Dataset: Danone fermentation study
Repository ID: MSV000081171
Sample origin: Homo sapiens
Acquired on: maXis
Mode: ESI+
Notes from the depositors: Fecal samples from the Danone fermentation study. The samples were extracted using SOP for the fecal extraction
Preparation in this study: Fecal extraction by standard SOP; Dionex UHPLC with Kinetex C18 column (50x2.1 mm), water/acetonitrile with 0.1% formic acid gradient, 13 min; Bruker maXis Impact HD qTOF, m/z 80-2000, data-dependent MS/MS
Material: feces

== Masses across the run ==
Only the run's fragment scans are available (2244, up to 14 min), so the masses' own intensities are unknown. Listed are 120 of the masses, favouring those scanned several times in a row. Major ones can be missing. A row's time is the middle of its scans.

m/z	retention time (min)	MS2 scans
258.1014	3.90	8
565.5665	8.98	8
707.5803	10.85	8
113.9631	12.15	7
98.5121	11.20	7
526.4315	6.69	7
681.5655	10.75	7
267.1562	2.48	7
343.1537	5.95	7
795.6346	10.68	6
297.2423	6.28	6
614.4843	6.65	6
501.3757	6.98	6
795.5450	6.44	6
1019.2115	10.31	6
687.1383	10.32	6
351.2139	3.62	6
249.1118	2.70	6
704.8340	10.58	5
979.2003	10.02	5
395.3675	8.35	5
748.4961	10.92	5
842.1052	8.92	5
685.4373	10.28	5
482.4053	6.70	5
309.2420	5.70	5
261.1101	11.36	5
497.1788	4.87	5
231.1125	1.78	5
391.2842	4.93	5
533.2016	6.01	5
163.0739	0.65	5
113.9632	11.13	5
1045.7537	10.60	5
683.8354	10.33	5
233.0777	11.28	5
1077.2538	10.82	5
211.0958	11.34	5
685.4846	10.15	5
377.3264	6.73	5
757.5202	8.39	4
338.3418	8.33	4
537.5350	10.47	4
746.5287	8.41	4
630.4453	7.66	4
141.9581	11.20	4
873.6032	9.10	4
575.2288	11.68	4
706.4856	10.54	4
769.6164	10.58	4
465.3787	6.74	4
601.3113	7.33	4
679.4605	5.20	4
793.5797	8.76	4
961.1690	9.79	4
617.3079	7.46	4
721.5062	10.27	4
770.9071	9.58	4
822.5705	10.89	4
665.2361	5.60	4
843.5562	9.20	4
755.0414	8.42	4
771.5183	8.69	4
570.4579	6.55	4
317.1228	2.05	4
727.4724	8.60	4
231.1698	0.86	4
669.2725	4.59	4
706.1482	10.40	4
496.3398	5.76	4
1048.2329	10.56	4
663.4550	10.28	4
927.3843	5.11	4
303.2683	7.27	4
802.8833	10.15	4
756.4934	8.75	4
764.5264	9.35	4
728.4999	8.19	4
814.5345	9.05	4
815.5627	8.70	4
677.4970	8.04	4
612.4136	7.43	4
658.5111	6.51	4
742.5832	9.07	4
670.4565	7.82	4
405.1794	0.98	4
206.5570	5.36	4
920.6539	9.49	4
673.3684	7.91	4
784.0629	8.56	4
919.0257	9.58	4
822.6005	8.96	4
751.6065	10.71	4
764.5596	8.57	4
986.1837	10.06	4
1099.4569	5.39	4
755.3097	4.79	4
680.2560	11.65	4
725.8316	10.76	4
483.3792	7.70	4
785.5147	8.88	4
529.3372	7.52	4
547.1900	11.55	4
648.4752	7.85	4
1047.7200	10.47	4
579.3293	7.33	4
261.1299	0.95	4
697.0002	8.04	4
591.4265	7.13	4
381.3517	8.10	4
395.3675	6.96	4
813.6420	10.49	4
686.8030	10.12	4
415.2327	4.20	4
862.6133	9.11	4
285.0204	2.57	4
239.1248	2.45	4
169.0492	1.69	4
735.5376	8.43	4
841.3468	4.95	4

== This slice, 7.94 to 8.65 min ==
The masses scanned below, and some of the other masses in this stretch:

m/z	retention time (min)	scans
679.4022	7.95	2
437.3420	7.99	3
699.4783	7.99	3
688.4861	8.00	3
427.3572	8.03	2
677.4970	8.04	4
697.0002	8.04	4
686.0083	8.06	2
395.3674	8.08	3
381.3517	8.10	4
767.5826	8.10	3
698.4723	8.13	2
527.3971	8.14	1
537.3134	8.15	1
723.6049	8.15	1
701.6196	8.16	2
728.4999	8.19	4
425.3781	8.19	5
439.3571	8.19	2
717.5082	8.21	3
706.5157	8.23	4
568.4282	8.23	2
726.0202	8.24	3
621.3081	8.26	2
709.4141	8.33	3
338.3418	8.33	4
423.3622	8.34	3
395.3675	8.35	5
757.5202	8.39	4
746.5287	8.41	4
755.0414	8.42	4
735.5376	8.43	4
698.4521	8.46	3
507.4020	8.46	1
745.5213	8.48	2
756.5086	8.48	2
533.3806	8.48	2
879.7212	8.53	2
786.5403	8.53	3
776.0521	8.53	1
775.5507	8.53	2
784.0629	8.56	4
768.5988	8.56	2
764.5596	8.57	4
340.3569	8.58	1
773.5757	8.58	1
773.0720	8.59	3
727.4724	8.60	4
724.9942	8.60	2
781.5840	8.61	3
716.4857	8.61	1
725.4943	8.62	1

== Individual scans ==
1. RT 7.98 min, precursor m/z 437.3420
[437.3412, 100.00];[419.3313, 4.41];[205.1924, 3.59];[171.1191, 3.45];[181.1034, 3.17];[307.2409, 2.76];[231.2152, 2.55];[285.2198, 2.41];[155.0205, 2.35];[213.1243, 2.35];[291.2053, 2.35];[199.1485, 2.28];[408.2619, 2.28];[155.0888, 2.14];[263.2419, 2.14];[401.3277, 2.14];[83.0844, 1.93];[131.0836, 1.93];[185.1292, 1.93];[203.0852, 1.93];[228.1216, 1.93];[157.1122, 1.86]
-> Best ion formula, uncertain: C30H45O2+.

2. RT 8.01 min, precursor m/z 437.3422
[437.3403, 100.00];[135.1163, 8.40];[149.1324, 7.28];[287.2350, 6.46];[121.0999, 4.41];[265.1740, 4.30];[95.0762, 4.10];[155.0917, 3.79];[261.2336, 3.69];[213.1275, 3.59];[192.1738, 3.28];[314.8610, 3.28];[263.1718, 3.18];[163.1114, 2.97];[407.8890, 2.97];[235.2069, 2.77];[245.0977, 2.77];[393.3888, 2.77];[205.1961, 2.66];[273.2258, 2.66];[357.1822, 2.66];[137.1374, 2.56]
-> Best ion formula, uncertain: C30H45O2+.

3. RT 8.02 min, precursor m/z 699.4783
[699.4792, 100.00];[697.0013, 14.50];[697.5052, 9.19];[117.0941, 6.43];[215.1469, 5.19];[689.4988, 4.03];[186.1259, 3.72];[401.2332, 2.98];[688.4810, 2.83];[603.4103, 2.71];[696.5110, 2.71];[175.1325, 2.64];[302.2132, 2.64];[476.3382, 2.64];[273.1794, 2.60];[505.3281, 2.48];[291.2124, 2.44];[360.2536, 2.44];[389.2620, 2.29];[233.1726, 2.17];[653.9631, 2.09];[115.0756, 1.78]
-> Best ion formula, uncertain: C40H68NaO8+. Another ion of the same compound would help confirm this.

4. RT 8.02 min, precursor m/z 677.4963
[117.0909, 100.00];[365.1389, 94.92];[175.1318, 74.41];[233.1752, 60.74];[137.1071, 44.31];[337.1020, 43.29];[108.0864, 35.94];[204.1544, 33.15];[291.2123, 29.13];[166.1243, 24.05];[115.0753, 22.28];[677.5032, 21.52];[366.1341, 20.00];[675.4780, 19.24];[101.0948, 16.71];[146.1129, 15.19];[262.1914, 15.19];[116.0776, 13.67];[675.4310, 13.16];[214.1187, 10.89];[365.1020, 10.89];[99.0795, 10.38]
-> Best ion formula, uncertain: C40H69O8+. This scan alone may not settle the call.

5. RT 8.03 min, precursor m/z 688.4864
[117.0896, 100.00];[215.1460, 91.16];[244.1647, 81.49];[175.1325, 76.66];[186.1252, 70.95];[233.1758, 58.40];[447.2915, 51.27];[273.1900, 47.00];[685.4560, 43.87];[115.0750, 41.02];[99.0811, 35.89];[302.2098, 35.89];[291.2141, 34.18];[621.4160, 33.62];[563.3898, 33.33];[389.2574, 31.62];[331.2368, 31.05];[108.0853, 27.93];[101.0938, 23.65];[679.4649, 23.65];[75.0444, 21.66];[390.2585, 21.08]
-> By mass alone: 99.0811 C6H11O+, 75.0444 C3H7O2+. Formula: undetermined. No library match.

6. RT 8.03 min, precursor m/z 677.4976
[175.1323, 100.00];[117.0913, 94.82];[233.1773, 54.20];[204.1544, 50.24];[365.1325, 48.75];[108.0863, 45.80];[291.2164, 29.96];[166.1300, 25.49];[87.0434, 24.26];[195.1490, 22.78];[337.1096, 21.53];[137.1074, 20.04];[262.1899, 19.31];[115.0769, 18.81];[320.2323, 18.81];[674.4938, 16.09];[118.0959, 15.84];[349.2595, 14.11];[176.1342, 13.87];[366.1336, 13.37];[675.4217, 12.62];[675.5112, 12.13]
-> Best ion formula, uncertain: C40H69O8+. This scan alone may not settle the call.

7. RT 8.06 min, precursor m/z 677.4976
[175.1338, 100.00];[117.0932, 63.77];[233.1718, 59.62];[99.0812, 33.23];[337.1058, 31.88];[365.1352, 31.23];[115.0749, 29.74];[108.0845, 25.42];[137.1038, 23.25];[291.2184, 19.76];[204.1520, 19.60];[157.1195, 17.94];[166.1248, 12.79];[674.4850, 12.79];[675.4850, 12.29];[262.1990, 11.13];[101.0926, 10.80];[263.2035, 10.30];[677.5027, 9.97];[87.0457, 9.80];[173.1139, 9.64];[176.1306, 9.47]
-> Best ion formula, uncertain: C40H69O8+. This scan alone may not settle the call.

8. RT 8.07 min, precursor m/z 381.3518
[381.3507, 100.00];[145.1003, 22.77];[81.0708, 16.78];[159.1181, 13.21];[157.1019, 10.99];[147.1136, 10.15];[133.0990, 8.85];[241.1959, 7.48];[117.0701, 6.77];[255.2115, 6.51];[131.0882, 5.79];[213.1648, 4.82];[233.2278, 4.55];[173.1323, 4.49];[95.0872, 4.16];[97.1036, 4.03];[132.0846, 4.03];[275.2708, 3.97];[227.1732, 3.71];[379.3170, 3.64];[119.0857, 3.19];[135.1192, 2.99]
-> The ion is C28H45+. This scan alone may not settle the call.

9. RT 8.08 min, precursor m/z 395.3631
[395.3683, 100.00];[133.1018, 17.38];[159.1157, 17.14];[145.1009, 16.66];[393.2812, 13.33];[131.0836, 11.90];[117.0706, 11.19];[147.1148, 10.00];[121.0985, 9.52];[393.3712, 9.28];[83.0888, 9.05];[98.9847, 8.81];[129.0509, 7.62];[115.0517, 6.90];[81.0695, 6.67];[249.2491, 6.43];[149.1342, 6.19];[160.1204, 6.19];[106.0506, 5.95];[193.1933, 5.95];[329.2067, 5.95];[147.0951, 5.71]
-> By mass alone: 159.1157 C12H15+, 145.1009 C11H13+, 133.1018 C10H13+, 117.0706 C9H9+, 106.0506 C3H8NO3+, 81.0695 C6H9+. Tentative formulas, best first: C24H47N2O2+, score 0.17. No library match.

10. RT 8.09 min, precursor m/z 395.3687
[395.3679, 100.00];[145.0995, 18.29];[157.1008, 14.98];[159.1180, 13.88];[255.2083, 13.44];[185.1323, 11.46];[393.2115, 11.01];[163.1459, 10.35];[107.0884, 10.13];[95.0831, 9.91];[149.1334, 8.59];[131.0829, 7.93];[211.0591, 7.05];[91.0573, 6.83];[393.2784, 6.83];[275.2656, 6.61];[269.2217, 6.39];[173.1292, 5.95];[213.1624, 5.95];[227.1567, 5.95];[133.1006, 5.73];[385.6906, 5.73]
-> Best ion formula, uncertain: C29H47+. This scan alone may not settle the call.

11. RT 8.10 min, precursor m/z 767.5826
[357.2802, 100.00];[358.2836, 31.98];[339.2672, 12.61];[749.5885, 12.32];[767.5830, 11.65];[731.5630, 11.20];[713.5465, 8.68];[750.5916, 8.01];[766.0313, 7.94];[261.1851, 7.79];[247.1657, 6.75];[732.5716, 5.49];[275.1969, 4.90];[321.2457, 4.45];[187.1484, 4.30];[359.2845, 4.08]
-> Ion C48H79O7+, likely [M+H]+ of C48H78O7; structure open. (p = 0.89). Class: Steroids and steroid derivatives.
Annotated peaks:
187.1484 C14H19+
261.1851 C17H25O2+
339.2672 C24H35O+
357.2802 C24H37O2+
713.5465 C48H73O4+
731.5630 C48H75O5+
767.5830 C48H79O7+ (precursor)
Structure candidates for C48H78O7 [M+H]+, most likely first:
7% CC(CCC(=O)OC1CCC2(C)C(CCC3C2CC(O)C2(C)C(C(C)CCC(=O)O)CCC32)C1)C1CCC2C3CCC4CC(O)CCC4(C)C3CC(O)C12C
7% CC(CCC(=O)OC1CCC2(C)C(C1)CC(O)C1C2CCC2(C)C(C(C)CCC(=O)O)CCC12)C1CCC2C3C(O)CC4CC(O)CCC4(C)C3CCC12C
3% CC(CCC(=O)O)C1CCC2C3C(O)CC4CC(OC(=O)CCC(C)C5CCC6C7CCC8CC(O)CCC8(C)C7CC(O)C56C)CCC4(C)C3CCC12C
83% other

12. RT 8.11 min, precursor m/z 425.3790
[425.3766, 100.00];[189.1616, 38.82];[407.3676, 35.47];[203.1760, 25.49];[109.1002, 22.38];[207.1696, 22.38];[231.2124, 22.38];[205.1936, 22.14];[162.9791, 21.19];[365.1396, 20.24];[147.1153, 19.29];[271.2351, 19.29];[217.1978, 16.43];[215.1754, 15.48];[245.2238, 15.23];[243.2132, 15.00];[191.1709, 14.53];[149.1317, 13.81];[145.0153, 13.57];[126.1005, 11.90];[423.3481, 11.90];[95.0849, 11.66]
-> The ion is C30H49O+. Some main peaks are unassigned, so the spectrum may be mixed.

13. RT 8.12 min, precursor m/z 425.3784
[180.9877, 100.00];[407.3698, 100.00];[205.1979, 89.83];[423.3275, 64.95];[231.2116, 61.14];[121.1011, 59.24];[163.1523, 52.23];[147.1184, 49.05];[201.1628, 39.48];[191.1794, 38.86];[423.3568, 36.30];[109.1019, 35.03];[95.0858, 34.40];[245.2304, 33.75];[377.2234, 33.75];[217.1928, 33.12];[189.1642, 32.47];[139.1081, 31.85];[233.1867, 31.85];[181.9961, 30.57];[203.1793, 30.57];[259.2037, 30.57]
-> By mass alone: 121.1011 C9H13+, 109.1019 C8H13+, 95.0858 C7H11+. Formula: undetermined. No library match.

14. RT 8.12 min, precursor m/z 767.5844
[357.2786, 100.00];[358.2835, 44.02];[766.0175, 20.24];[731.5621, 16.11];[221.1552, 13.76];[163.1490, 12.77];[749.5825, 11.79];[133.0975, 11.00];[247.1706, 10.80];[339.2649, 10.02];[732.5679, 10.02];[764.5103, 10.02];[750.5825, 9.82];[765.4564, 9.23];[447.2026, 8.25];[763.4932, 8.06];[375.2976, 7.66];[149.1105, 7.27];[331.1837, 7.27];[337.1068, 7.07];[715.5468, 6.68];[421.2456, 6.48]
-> [M+H]+ of C48H78O7; probably CC(CCC(=O)OC(=O)CCC(C)C1CCC2C3C(O)CC4CC(O)CCC4(C)C3CCC12C)C1CCC2C3C(O)CC4CC(O)CCC4(C)C3CCC12C or a near isomer.

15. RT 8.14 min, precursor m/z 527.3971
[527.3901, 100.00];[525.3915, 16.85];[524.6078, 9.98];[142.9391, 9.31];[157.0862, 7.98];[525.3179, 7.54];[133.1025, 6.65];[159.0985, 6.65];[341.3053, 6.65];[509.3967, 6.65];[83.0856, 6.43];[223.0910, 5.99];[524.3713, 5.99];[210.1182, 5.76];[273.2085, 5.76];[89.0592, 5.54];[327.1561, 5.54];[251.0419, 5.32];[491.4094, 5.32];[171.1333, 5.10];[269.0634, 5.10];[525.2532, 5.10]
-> By mass alone: 157.0862 C8H13O3+, 89.0592 C4H9O2+, 83.0856 C6H11+. Formula: undetermined. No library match.

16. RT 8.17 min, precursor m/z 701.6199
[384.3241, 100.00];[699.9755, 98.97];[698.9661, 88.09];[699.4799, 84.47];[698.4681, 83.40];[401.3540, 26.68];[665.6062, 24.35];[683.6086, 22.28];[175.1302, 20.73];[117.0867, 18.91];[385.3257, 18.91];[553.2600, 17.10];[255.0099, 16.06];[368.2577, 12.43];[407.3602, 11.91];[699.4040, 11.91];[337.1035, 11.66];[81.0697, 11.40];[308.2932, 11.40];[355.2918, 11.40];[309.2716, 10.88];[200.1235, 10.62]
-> The ion is C44H81N2O4+. This scan alone may not settle the call. Some main peaks are unassigned, so the spectrum may be mixed.

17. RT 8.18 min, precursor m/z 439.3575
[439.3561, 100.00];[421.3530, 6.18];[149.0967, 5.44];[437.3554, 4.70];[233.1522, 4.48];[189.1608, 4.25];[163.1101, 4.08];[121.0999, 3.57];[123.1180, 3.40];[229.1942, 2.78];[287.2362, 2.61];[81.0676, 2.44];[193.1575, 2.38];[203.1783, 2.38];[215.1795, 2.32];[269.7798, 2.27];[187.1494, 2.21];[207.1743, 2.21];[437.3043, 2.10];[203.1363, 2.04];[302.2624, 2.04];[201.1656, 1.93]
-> Best ion formula, uncertain: C30H47O2+.

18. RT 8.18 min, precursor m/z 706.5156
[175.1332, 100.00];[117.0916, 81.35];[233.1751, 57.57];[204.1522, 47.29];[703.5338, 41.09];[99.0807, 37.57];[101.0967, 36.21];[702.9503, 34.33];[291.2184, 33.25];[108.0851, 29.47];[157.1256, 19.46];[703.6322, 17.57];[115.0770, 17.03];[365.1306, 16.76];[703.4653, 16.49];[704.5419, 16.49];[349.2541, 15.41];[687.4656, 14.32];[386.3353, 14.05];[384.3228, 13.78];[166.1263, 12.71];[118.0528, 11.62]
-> By mass alone: 117.0916 C6H13O2+, 101.0967 C6H13O+, 99.0807 C6H11O+. Formula: undetermined. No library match.

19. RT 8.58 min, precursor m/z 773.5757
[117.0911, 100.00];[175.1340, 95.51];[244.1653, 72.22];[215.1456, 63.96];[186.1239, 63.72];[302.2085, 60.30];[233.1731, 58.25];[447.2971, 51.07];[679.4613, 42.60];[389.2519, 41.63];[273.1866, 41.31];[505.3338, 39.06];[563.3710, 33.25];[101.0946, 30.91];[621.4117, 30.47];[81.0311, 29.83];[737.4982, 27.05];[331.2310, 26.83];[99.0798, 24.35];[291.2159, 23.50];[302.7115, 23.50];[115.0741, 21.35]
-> By mass alone: 117.0911 C6H13O2+. Formula: undetermined. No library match.

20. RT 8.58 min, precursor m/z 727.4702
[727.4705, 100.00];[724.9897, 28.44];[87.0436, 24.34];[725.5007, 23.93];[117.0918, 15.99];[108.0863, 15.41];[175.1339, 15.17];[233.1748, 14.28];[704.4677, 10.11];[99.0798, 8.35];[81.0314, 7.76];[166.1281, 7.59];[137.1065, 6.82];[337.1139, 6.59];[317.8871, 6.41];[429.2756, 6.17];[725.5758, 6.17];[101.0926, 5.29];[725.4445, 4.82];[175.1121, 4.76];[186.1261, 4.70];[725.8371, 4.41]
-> By mass alone: 137.1065 C8H13N2+, 87.0436 C4H7O2+. Formula: undetermined. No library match.

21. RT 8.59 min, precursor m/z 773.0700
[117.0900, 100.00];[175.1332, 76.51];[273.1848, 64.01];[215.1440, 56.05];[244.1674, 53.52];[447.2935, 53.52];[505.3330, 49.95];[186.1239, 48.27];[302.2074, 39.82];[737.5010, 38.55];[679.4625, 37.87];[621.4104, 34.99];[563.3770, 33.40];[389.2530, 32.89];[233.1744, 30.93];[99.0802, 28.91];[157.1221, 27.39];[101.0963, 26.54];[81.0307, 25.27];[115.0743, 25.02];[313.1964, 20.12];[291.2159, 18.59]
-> By mass alone: 101.0963 C6H13O+. Formula: undetermined. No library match.

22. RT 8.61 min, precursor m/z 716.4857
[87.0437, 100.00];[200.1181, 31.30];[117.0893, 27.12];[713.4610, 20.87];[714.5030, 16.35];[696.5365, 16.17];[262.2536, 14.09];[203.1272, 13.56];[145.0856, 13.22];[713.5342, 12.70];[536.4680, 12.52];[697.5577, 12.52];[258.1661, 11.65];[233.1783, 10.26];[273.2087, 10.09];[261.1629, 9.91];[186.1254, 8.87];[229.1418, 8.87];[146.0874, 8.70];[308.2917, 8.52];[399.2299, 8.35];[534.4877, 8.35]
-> By mass alone: 87.0437 C4H7O2+. Formula: undetermined. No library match.

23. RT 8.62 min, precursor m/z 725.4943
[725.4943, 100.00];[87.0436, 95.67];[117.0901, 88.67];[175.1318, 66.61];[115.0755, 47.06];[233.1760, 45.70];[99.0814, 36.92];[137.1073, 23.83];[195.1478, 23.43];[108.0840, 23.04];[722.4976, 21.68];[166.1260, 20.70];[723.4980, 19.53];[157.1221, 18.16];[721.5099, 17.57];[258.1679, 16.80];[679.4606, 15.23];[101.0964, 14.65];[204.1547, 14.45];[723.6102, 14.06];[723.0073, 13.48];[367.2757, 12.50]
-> By mass alone: 137.1073 C8H13N2+, 115.0755 C6H11O2+, 101.0964 C6H13O+, 87.0436 C4H7O2+. Formula: undetermined. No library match.

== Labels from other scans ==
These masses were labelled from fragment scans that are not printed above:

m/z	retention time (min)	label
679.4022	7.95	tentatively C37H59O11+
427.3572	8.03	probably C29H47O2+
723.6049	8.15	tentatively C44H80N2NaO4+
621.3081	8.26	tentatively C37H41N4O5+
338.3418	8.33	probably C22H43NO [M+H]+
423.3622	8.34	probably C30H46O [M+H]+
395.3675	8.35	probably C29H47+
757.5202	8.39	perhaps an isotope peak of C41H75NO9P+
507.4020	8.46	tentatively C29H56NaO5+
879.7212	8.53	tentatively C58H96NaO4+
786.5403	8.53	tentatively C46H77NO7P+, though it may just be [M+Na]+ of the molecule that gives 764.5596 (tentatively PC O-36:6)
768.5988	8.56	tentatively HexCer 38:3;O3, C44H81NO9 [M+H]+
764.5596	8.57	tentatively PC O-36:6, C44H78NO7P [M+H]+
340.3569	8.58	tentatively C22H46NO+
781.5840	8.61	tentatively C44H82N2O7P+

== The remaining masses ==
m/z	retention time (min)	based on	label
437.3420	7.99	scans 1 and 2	tentatively C30H45O2+
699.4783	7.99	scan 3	tentatively C40H68NaO8+
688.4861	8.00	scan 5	unknown
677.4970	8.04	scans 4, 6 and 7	tentatively C40H69O8+
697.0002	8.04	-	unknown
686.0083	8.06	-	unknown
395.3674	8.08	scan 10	tentatively C29H47+
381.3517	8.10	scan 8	probably C28H45+
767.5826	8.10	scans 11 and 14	likely CC(CCC(=O)OC(=O)CCC(C)C1CCC2C3C(O)CC4CC(O)CCC4(C)C3CCC12C)C1CCC2C3C(O)CC4CC(O)CCC4(C)C3CCC12C or an isomer, C48H78O7 [M+H]+
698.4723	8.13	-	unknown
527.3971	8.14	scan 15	unknown
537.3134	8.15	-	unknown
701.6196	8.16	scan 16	probably C44H81N2O4+ (the spectrum may be mixed)
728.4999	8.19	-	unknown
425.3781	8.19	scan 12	probably C30H49O+ (the spectrum may be mixed)
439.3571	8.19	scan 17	tentatively C30H47O2+
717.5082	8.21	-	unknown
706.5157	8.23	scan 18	unknown
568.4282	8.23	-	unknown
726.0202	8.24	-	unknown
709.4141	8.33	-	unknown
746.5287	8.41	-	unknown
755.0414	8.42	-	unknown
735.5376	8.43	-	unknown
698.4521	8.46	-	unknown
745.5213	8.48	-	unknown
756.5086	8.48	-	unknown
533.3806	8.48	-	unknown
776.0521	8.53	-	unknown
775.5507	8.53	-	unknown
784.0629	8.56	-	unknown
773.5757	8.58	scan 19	unknown
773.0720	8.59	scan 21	unknown
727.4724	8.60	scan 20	unknown
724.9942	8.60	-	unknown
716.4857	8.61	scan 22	unknown
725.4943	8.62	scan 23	unknown